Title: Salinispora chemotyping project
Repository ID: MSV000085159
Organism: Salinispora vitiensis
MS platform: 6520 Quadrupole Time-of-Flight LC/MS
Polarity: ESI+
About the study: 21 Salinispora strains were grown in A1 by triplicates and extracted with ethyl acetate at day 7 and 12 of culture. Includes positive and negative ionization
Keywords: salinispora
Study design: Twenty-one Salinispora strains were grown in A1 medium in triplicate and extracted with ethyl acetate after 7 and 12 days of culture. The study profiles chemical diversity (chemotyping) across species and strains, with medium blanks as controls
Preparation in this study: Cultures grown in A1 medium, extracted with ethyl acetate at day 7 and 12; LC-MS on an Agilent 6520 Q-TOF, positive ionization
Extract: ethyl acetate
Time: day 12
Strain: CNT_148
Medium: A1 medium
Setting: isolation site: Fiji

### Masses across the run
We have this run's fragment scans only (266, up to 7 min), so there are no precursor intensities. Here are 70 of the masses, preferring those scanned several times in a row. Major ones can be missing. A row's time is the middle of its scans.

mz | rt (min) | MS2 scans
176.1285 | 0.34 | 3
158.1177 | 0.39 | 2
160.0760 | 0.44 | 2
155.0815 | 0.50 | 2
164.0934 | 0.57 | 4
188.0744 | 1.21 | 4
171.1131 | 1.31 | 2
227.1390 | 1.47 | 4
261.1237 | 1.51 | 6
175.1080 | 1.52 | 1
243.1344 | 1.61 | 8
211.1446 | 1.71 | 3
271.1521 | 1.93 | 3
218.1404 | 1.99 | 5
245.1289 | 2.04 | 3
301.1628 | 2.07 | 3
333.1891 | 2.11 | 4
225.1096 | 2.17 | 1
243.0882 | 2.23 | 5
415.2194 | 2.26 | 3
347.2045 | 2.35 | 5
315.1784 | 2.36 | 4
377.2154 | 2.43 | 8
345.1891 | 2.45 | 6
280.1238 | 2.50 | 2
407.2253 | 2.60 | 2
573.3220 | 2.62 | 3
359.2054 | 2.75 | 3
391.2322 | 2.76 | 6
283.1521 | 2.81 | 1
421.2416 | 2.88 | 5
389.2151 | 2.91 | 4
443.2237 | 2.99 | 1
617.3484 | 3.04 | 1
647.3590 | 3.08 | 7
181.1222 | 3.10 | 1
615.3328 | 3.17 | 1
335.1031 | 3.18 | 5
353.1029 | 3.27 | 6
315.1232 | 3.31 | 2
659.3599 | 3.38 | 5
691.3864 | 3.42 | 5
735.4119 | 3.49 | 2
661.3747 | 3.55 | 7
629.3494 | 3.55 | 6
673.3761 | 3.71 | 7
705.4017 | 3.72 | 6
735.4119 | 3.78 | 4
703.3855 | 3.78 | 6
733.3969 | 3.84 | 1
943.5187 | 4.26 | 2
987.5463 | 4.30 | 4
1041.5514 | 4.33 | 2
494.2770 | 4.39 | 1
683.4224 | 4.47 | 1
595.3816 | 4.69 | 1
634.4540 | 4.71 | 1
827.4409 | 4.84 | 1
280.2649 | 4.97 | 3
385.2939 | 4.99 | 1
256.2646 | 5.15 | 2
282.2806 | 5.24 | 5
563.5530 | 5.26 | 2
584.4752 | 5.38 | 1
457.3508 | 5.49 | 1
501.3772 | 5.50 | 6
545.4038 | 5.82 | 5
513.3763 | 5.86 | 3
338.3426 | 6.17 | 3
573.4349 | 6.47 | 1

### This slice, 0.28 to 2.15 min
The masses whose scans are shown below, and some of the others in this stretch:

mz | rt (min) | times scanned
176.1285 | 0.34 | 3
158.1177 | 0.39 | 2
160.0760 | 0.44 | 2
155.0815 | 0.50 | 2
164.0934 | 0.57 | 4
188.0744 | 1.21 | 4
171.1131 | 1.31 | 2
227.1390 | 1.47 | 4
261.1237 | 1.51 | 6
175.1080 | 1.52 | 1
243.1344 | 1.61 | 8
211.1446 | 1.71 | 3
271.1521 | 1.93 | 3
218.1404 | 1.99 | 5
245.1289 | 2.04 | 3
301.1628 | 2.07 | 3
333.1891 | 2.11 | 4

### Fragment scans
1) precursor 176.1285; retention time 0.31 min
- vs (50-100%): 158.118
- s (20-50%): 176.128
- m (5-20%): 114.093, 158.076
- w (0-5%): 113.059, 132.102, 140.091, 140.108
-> Likely formula C8H17NO3 ([M+H]+, ion C8H18NO3+). Confidence 0.95.
Peak assignments: 113.059 C6H9O2+; 140.108 C8H14NO+ (loss of 2 H2O); 158.118 C8H16NO2+ (loss of H2O); 176.128 C8H18NO3+ precursor

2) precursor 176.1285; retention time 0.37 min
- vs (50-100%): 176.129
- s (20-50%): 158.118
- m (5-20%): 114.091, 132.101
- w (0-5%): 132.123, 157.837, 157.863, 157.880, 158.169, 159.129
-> Likely formula C8H17NO3 ([M+H]+, ion C8H18NO3+). Confidence 0.91.
Peak assignments: 114.091 C6H12NO+ (loss of C2H6O2); 132.101 C6H14NO2+ (loss of C2H4O); 158.118 C8H16NO2+ (loss of H2O); 176.129 C8H18NO3+ precursor

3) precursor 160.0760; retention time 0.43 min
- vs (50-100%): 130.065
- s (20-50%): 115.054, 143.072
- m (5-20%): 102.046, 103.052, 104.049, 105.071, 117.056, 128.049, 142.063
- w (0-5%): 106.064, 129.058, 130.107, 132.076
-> Likely formula C10H9NO ([M+H]+, ion C10H10NO+). Confidence 0.99.
Peak assignments: 104.049 C7H6N+ (loss of C3H4O); 105.071 C8H9+ (loss of C2HNO); 115.054 C9H7+ (loss of CH3NO); 117.056 C8H7N+•; 128.049 C9H6N+ (loss of CH4O); 130.065 C9H8N+ (loss of CH2O); 143.072 C10H9N+•

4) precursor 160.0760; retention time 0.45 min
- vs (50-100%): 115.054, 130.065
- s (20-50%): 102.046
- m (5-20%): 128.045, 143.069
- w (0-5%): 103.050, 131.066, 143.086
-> Likely formula C10H9NO ([M+H]+, ion C10H10NO+). Confidence 0.98.
Peak assignments: 102.046 C8H6+•; 115.054 C9H7+ (loss of CH3NO); 130.065 C9H8N+ (loss of CH2O)

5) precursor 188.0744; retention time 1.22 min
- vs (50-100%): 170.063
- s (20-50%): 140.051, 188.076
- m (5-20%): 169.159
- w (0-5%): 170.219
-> Likely formula C8H13NO2S ([M+H]+, ion C8H14NO2S+). Confidence 0.92.
Chance of each structure for C8H13NO2S [M+H]+: 1-[5-(2-hydroxyethyl)-4-methyl-1,3-thiazol-2-yl]ethanol, Cc1nc(C(C)O)sc1CCO, p=0.10; none of these, p=0.90
Peak assignments: 170.063 C8H12NOS+ (loss of H2O)

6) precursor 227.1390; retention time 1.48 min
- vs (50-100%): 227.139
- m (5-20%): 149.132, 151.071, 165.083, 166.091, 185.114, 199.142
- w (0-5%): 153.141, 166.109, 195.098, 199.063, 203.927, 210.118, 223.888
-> Tentative composition C11H19N2O3+. A better scan would help confirm this.

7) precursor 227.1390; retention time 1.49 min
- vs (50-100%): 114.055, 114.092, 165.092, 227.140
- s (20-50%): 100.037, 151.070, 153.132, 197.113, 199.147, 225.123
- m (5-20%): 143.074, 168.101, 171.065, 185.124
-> Ion formula C11H19N2O3+; adduct and structure open. A better scan would help confirm this.

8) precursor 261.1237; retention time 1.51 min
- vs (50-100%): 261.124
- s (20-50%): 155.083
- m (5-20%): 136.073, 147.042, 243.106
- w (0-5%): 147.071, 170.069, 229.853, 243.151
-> Tentative composition C14H17N2O3+. A better scan would help confirm this.

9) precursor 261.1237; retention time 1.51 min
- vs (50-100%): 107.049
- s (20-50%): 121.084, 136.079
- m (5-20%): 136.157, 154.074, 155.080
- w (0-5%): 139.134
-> [M+H]+ of C14H16N2O3: cyclo(tyrosyl-prolyl), O=C1NC(Cc2ccc(O)cc2)C(=O)N2CCCC12, or an isomer much like it. Confidence 0.90.
Peak assignments: 107.049 C7H7O+; 154.074 C7H10N2O2+•; 155.080 C7H11N2O2+

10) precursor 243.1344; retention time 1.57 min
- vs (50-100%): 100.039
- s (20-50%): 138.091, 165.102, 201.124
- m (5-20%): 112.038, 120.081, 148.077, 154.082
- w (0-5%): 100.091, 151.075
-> [M+H]+ of C11H18N2O4. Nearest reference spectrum UNII-73HDP58ZFK, CC(=O)N(O)CCCCCN1C(=O)CCC1=O; the fit is partial, so an isomer is as likely. Ambiguous: CC(=O)N(O)CCCCCn1c(O)ccc1O fits too.
Peak assignments: 100.039 C4H6NO2+; 120.081 C8H10N+; 138.091 C8H12NO+; 165.102 C9H13N2O+ (loss of C2H6O3); 201.124 C9H17N2O3+ (loss of C2H2O)

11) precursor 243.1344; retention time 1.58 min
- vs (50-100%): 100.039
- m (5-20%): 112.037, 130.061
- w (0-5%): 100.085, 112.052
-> Likely formula C11H18N2O4 ([M+H]+, ion C11H19N2O4+). Confidence 0.81.
Chance of each structure for C11H18N2O4 [M+H]+: UNII-73HDP58ZFK, CC(=O)N(O)CCCCCN1C(=O)CCC1=O, p=0.14; none of these, p=0.86
Peak assignments: 100.039 C4H6NO2+

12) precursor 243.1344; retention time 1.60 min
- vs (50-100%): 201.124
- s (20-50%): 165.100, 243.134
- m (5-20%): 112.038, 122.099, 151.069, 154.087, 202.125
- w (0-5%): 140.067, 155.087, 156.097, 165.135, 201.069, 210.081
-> Tentative composition C11H19N2O4+. A better scan would help confirm this. Confidence 0.72.
Peak assignments: 112.038 C5H6NO2+; 154.087 C8H12NO2+ (loss of C3H7NO2); 201.124 C9H17N2O3+ (loss of C2H2O); 243.134 C11H19N2O4+ precursor

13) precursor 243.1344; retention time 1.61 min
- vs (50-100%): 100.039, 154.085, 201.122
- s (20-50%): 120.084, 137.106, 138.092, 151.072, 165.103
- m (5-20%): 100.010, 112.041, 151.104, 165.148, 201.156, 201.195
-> [M+H]+ of C11H18N2O4. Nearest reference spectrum UNII-73HDP58ZFK, CC(=O)N(O)CCCCCN1C(=O)CCC1=O; the fit is partial, so an isomer is as likely. The isomer CC(=O)N(O)CCCCCn1c(O)ccc1O fits about as well. Belongs to Carboxylic acids and derivatives.
Peak assignments: 100.039 C4H6NO2+; 137.106 C8H13N2+; 154.085 C8H12NO2+ (loss of C3H7NO2); 165.103 C9H13N2O+ (loss of C2H6O3); 201.122 C9H17N2O3+ (loss of C2H2O)

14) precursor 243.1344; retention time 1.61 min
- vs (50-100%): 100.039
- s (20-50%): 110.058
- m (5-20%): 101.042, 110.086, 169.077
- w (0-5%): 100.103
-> Likely formula C11H18N2O4 ([M+H]+, ion C11H19N2O4+). Confidence 0.74.
Peak assignments: 100.039 C4H6NO2+

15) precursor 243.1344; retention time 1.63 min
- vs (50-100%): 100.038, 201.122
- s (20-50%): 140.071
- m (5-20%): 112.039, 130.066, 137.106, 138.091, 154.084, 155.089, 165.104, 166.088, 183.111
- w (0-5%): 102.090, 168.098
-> Likely formula C11H18N2O4 ([M+H]+, ion C11H19N2O4+). Confidence 0.82.
Chance of each structure for C11H18N2O4 [M+H]+: UNII-73HDP58ZFK, CC(=O)N(O)CCCCCN1C(=O)CCC1=O, p=0.11; none of these, p=0.89
Peak assignments: 100.038 C4H6NO2+; 102.090 C5H12NO+; 112.039 C5H6NO2+; 130.066 C9H8N+; 138.091 C8H12NO+; 140.071 C7H10NO2+; 201.122 C9H17N2O3+ (loss of C2H2O)

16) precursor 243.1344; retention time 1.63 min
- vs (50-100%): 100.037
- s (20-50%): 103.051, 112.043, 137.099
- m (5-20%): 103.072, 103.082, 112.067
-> Tentative composition C11H19N2O4+. Much of the strong signal is not assigned to this ion.

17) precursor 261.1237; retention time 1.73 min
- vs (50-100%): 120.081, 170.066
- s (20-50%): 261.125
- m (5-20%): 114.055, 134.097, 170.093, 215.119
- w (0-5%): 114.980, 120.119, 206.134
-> [M+H]+ of C14H16N2O3; best candidate, uncertain: cyclo(Phe-4-Hyp), O=C1C(Cc2ccccc2)N=C(O)C2CC(O)CN12. Confidence 0.66. Likely class: Carboxylic acids and derivatives.
Chance of each structure for C14H16N2O3 [M+H]+: cyclo(Phe-4-Hyp), O=C1C(Cc2ccccc2)N=C(O)C2CC(O)CN12, p=0.66; cyclo(-L-Phe-D-6-Hyp), O=C1C(Cc2ccccc2)N=C(O)C2(O)CCCN12, p=0.10; none of these, p=0.24
Peak assignments: 114.055 C5H8NO2+; 120.081 C8H10N+; 134.097 C9H12N+; 215.119 C13H15N2O+ (loss of CH2O2); 261.125 C14H17N2O3+ precursor

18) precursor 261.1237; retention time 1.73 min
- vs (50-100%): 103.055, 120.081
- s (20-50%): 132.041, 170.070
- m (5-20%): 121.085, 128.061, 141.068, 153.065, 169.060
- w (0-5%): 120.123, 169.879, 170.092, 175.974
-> Likely cyclo(Phe-4-Hyp), O=C1C(Cc2ccccc2)N=C(O)C2CC(O)CN12 (C14H16N2O3, [M+H]+). Confidence 0.78. Likely class: Carboxylic acids and derivatives.
Chance of each structure for C14H16N2O3 [M+H]+: cyclo(Phe-4-Hyp), O=C1C(Cc2ccccc2)N=C(O)C2CC(O)CN12, p=0.78; cyclo(-L-Phe-D-6-Hyp), O=C1C(Cc2ccccc2)N=C(O)C2(O)CCCN12, p=0.05; none of these, p=0.17
Peak assignments: 103.055 C8H7+; 120.081 C8H10N+ phenylalanine immonium; 153.065 C7H9N2O2+; 169.060 C7H9N2O3+ (piece *C1N=C(O)C2CC(O)CN2C1=O)

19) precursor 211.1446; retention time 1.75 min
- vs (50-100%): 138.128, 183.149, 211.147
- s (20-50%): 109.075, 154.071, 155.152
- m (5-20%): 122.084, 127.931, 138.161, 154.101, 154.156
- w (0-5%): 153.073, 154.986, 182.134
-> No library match. No confident formula. Losses from the precursor: CO to 183.149. Low-mass fragments fit 138.128 C9H16N+, 109.075 C6H9N2+.

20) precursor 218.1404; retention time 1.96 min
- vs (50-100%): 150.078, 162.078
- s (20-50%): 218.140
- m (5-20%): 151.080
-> Likely formula C11H15N5 ([M+H]+, ion C11H16N5+). Confidence 0.98.
Chance of each structure for C11H15N5 [M+H]+: 9-methyl-N-(3-methylbut-2-enyl)purin-6-amine, CC(C)=CCNc1ncnc2c1ncn2C, p=0.38; CC(C)=CCNc1ncnc2c1cnn2C, p=0.17; N-methyl-N-(3-methylbut-2-enyl)-7H-purin-6-amine, CC(C)=CCN(C)c1ncnc2nc[nH]c12, p=0.04; 7-methyl-N-(3-methylbut-2-enyl)purin-6-amine, CC(C)=CCNc1ncnc2ncn(C)c12, p=0.03; none of these, p=0.38
Peak assignments: 150.078 C6H8N5+ (loss of C5H8); 162.078 C7H8N5+ (loss of C4H8); 218.140 C11H16N5+ precursor

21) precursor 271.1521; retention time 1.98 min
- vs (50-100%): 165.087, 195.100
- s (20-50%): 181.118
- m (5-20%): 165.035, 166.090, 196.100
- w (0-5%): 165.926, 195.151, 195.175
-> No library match. No confident formula.

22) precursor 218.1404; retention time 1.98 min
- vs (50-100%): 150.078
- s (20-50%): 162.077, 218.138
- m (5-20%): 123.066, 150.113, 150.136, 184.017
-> Ion formula C11H16N5+; adduct and structure open. A better scan would help confirm this.

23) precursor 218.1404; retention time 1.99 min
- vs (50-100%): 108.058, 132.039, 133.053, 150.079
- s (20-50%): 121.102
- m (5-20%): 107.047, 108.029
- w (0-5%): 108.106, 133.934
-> Ion formula C11H16N5+; adduct and structure open. A better scan would help confirm this. Much of the strong signal is not assigned to this ion.

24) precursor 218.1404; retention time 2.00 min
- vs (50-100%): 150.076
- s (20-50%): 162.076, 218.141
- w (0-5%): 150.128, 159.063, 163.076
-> [M+H]+ of C11H15N5; best candidate, uncertain: 9-methyl-N-(3-methylbut-2-enyl)purin-6-amine, CC(C)=CCNc1ncnc2c1ncn2C. Confidence 0.50.
Chance of each structure for C11H15N5 [M+H]+: 9-methyl-N-(3-methylbut-2-enyl)purin-6-amine, CC(C)=CCNc1ncnc2c1ncn2C, p=0.50; CC(C)=CCNc1ncnc2c1cnn2C, p=0.07; 7-methyl-N-(3-methylbut-2-enyl)purin-6-amine, CC(C)=CCNc1ncnc2ncn(C)c12, p=0.07; none of these, p=0.36
Peak assignments: 150.076 C6H8N5+ (loss of C5H8); 218.141 C11H16N5+ precursor

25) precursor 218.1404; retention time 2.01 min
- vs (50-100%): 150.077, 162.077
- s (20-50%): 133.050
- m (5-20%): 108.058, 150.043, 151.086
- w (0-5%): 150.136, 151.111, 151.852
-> Likely formula C11H15N5 ([M+H]+, ion C11H16N5+). Confidence 0.96.
Chance of each structure for C11H15N5 [M+H]+: 9-methyl-N-(3-methylbut-2-enyl)purin-6-amine, CC(C)=CCNc1ncnc2c1ncn2C, p=0.50; CC(C)=CCNc1ncnc2c1cnn2C, p=0.07; 7-methyl-N-(3-methylbut-2-enyl)purin-6-amine, CC(C)=CCNc1ncnc2ncn(C)c12, p=0.07; none of these, p=0.36
Peak assignments: 133.050 C6H5N4+ (loss of C5H11N); 150.077 C6H8N5+ (loss of C5H8); 162.077 C7H8N5+ (loss of C4H8)

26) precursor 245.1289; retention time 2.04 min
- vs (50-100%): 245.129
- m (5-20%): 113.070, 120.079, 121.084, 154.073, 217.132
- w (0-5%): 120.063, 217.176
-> Likely formula C14H16N2O2 ([M+H]+, ion C14H17N2O2+). Confidence 0.96. Likely class: Carboxylic acids and derivatives.
Chance of each structure for C14H16N2O2 [M+H]+: cyclo(L-Phe-D-Pro), O=C1NC(Cc2ccccc2)C(=O)N2CCCC12, p=0.38; none of these, p=0.62
Peak assignments: 113.070 C5H9N2O+; 154.073 C7H10N2O2+•; 217.132 C13H17N2O+ (loss of CO); 245.129 C14H17N2O2+ precursor

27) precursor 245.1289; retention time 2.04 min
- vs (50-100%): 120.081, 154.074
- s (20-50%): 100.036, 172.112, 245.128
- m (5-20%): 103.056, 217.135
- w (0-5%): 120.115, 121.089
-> Ion formula C14H17N2O2+; adduct and structure open. Confidence 1.00. Likely class: Carboxylic acids and derivatives.
Peak assignments: 120.081 C8H10N+; 154.074 C7H10N2O2+•; 172.112 C12H14N+ (loss of C2H3NO2); 217.135 C13H17N2O+ (loss of CO); 245.128 C14H17N2O2+ precursor

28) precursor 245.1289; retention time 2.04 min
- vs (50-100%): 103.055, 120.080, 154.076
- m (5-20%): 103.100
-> [M+H]+ of C14H16N2O2; a weak lead is cyclo(L-Phe-D-Pro), O=C1NC(Cc2ccccc2)C(=O)N2CCCC12 or something close to it. Confidence 0.52.
Peak assignments: 103.055 C8H7+; 120.080 C8H10N+

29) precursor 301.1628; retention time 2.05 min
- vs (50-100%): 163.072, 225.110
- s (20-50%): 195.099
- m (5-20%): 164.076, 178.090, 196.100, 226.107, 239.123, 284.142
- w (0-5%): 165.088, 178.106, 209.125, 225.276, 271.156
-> Likely formula C11H20N6O4 ([M+H]+, ion C11H21N6O4+). Confidence 0.91.
Chance of each structure: COCNc1nc(N(CO)COC)nc(N(CO)COC)n1 as [M+H-H2O]+, p=0.18; COCNc1nc(NC(C)=O)nc(N(COC)COC)n1 as [M+H]+, p=0.07; COCN(CO)c1nc(NCO)nc(N(COC)COC)n1 as [M+H-H2O]+, p=0.06; COCNc1nc(N(C)COC)nc(N(C=O)COC)n1 as [M+H]+, p=0.04; none of these, p=0.65
Peak assignments: 195.099 C7H11N6O+; 209.125 C6H17N4O4+ (loss of C5H4N2); 239.123 C9H15N6O2+ (loss of C2H6O2)

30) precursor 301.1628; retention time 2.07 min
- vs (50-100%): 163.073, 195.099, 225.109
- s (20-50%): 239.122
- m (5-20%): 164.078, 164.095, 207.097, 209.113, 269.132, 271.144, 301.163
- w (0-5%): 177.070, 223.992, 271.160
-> Likely formula C11H20N6O4 ([M+H]+, ion C11H21N6O4+). Confidence 0.91.
Chance of each structure: COCNc1nc(N(CO)COC)nc(N(CO)COC)n1 as [M+H-H2O]+, p=0.18; COCNc1nc(NC(C)=O)nc(N(COC)COC)n1 as [M+H]+, p=0.07; COCN(CO)c1nc(NCO)nc(N(COC)COC)n1 as [M+H-H2O]+, p=0.06; COCNc1nc(N(C)COC)nc(N(C=O)COC)n1 as [M+H]+, p=0.04; none of these, p=0.65
Peak assignments: 195.099 C7H11N6O+; 207.097 C8H11N6O+; 209.113 C8H13N6O+ (loss of C3H8O3); 225.109 C8H13N6O2+ (loss of C3H8O2); 301.163 C11H21N6O4+ precursor

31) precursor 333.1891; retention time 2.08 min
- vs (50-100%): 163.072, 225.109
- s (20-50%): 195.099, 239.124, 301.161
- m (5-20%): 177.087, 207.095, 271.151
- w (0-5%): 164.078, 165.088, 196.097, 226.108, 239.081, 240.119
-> Likely formula C12H24N6O5 ([M+H]+, ion C12H25N6O5+). Confidence 0.96.
Chance of each structure for C12H24N6O5 [M+H]+: COCN(COC)c1nc(NCO)nc(N(COC)COC)n1, p=0.47; COCNc1nc(N(CO)COC)nc(N(COC)COC)n1, p=0.30; none of these, p=0.23
Peak assignments: 163.072 C6H7N6+; 177.087 C6H13N2O4+; 195.099 C9H13N3O2+•; 225.109 C10H15N3O3+•; 239.124 C9H15N6O2+; 271.151 C10H19N6O3+ (loss of C2H6O2); 301.161 C11H21N6O4+ (loss of CH4O)

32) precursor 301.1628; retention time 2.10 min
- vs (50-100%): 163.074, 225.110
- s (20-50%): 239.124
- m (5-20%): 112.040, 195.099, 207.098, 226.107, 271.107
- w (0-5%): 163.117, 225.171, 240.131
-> Likely formula C11H20N6O4 ([M+H]+, ion C11H21N6O4+). Confidence 0.90.
Chance of each structure: COCNc1nc(N(CO)COC)nc(N(CO)COC)n1 as [M+H-H2O]+, p=0.18; COCNc1nc(NC(C)=O)nc(N(COC)COC)n1 as [M+H]+, p=0.07; COCN(CO)c1nc(NCO)nc(N(COC)COC)n1 as [M+H-H2O]+, p=0.06; COCNc1nc(N(C)COC)nc(N(C=O)COC)n1 as [M+H]+, p=0.04; none of these, p=0.65
Peak assignments: 195.099 C7H11N6O+; 207.098 C8H11N6O+; 225.110 C8H13N6O2+ (loss of C3H8O2); 239.124 C9H15N6O2+ (loss of C2H6O2)

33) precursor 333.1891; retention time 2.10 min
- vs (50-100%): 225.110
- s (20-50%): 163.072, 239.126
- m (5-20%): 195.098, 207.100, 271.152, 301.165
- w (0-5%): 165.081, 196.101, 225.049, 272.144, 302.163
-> Likely formula C12H24N6O5 ([M+H]+, ion C12H25N6O5+). Confidence 0.93.
Chance of each structure for C12H24N6O5 [M+H]+: COCN(COC)c1nc(NCO)nc(N(COC)COC)n1, p=0.47; COCNc1nc(N(CO)COC)nc(N(COC)COC)n1, p=0.30; none of these, p=0.23
Peak assignments: 195.098 C6H15N2O5+; 207.100 C10H13N3O2+•; 225.110 C10H15N3O3+•; 271.152 C10H19N6O3+ (loss of C2H6O2)

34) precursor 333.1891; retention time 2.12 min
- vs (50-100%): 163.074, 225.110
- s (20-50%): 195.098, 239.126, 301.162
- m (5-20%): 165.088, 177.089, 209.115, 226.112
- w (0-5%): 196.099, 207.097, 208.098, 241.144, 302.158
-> Likely formula C12H24N6O5 ([M+H]+, ion C12H25N6O5+). Confidence 0.95.
Chance of each structure for C12H24N6O5 [M+H]+: COCN(COC)c1nc(NCO)nc(N(COC)COC)n1, p=0.47; COCNc1nc(N(CO)COC)nc(N(COC)COC)n1, p=0.30; none of these, p=0.23
Peak assignments: 177.089 C7H9N6+; 195.098 C6H15N2O5+; 207.097 C7H15N2O5+; 225.110 C10H15N3O3+•; 301.162 C11H21N6O4+ (loss of CH4O)

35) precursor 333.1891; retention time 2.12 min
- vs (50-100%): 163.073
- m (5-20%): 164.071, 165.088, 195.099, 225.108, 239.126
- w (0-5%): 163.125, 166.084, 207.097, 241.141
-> Likely formula C12H24N6O5 ([M+H]+, ion C12H25N6O5+). Confidence 0.96.
Chance of each structure for C12H24N6O5 [M+H]+: COCN(COC)c1nc(NCO)nc(N(COC)COC)n1, p=0.47; COCNc1nc(N(CO)COC)nc(N(COC)COC)n1, p=0.30; none of these, p=0.23
Peak assignments: 163.073 C6H7N6+; 164.071 C9H10NO2+; 195.099 C9H13N3O2+•

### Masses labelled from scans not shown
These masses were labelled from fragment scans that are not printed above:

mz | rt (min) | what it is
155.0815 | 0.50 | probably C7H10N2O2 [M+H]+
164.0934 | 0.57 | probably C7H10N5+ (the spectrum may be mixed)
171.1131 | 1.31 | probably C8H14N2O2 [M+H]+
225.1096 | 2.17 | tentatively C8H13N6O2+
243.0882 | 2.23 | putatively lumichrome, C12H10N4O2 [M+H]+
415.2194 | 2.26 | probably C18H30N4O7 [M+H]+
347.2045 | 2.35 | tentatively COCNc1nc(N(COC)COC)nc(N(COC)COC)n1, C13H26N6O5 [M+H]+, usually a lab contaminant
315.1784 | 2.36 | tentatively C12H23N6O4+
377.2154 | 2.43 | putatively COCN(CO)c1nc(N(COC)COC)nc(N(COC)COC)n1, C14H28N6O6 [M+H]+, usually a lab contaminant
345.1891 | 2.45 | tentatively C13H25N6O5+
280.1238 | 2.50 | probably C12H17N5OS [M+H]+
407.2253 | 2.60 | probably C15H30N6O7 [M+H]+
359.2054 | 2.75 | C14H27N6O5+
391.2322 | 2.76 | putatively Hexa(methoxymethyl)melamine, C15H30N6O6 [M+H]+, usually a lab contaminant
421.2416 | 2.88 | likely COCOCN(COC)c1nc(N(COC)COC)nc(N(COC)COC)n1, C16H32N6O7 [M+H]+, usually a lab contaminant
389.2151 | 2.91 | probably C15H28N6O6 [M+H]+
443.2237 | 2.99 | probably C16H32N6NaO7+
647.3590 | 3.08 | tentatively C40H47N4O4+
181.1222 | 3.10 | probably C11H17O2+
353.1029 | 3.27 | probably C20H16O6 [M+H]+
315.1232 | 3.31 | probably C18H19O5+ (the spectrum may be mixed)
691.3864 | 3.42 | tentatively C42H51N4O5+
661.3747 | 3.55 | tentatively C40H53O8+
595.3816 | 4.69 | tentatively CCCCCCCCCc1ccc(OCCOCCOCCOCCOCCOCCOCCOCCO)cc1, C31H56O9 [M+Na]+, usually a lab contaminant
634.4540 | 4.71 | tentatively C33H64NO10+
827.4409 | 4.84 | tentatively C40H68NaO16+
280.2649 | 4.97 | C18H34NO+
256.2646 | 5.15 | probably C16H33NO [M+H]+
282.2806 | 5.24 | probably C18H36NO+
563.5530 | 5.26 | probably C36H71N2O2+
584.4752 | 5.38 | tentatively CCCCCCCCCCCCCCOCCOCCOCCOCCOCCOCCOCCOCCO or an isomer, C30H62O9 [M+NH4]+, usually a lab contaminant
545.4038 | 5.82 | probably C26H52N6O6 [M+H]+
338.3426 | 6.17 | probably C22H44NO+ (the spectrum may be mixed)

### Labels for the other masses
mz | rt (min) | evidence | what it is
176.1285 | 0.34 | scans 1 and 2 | probably C8H17NO3 [M+H]+
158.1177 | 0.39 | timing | probably [M+H-H2O]+ of the molecule that gives 176.1285 (C8H17NO3)
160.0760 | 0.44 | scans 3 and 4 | probably C10H9NO [M+H]+
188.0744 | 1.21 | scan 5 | probably C8H13NO2S [M+H]+
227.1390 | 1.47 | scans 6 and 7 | tentatively C11H19N2O3+
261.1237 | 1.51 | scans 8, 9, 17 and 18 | cyclo(tyrosyl-prolyl) or an isomer, C14H16N2O3 [M+H]+
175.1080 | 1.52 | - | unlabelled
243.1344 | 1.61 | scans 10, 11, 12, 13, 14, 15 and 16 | tentatively UNII-73HDP58ZFK or an isomer, C11H18N2O4 [M+H]+
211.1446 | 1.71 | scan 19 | unlabelled
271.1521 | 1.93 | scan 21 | unlabelled
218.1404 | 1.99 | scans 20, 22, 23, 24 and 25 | tentatively 9-methyl-N-(3-methylbut-2-enyl)purin-6-amine, C11H15N5 [M+H]+
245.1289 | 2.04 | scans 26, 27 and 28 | tentatively cyclo(L-Phe-D-Pro) or an isomer, C14H16N2O2 [M+H]+
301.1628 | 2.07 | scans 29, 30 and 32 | probably C11H20N6O4 [M+H]+
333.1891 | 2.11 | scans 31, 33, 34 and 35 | probably C12H24N6O5 [M+H]+
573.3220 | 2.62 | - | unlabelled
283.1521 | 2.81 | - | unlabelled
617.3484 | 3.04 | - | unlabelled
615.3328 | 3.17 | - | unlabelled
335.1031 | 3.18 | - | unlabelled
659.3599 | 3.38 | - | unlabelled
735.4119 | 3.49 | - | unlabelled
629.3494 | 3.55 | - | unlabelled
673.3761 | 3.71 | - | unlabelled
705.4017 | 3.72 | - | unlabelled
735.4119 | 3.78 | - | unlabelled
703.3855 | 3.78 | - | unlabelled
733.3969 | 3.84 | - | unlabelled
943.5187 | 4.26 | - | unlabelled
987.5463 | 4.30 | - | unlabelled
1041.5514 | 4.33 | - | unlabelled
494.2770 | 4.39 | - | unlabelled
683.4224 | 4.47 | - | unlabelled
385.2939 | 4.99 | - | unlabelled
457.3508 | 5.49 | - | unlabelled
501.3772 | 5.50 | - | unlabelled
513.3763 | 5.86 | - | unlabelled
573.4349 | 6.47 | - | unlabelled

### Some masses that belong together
- At 0.34 min, 2 masses probably come from one molecule, C8H17NO3: 176.1285 [M+H]+ and 158.1177 [M+H-H2O]+.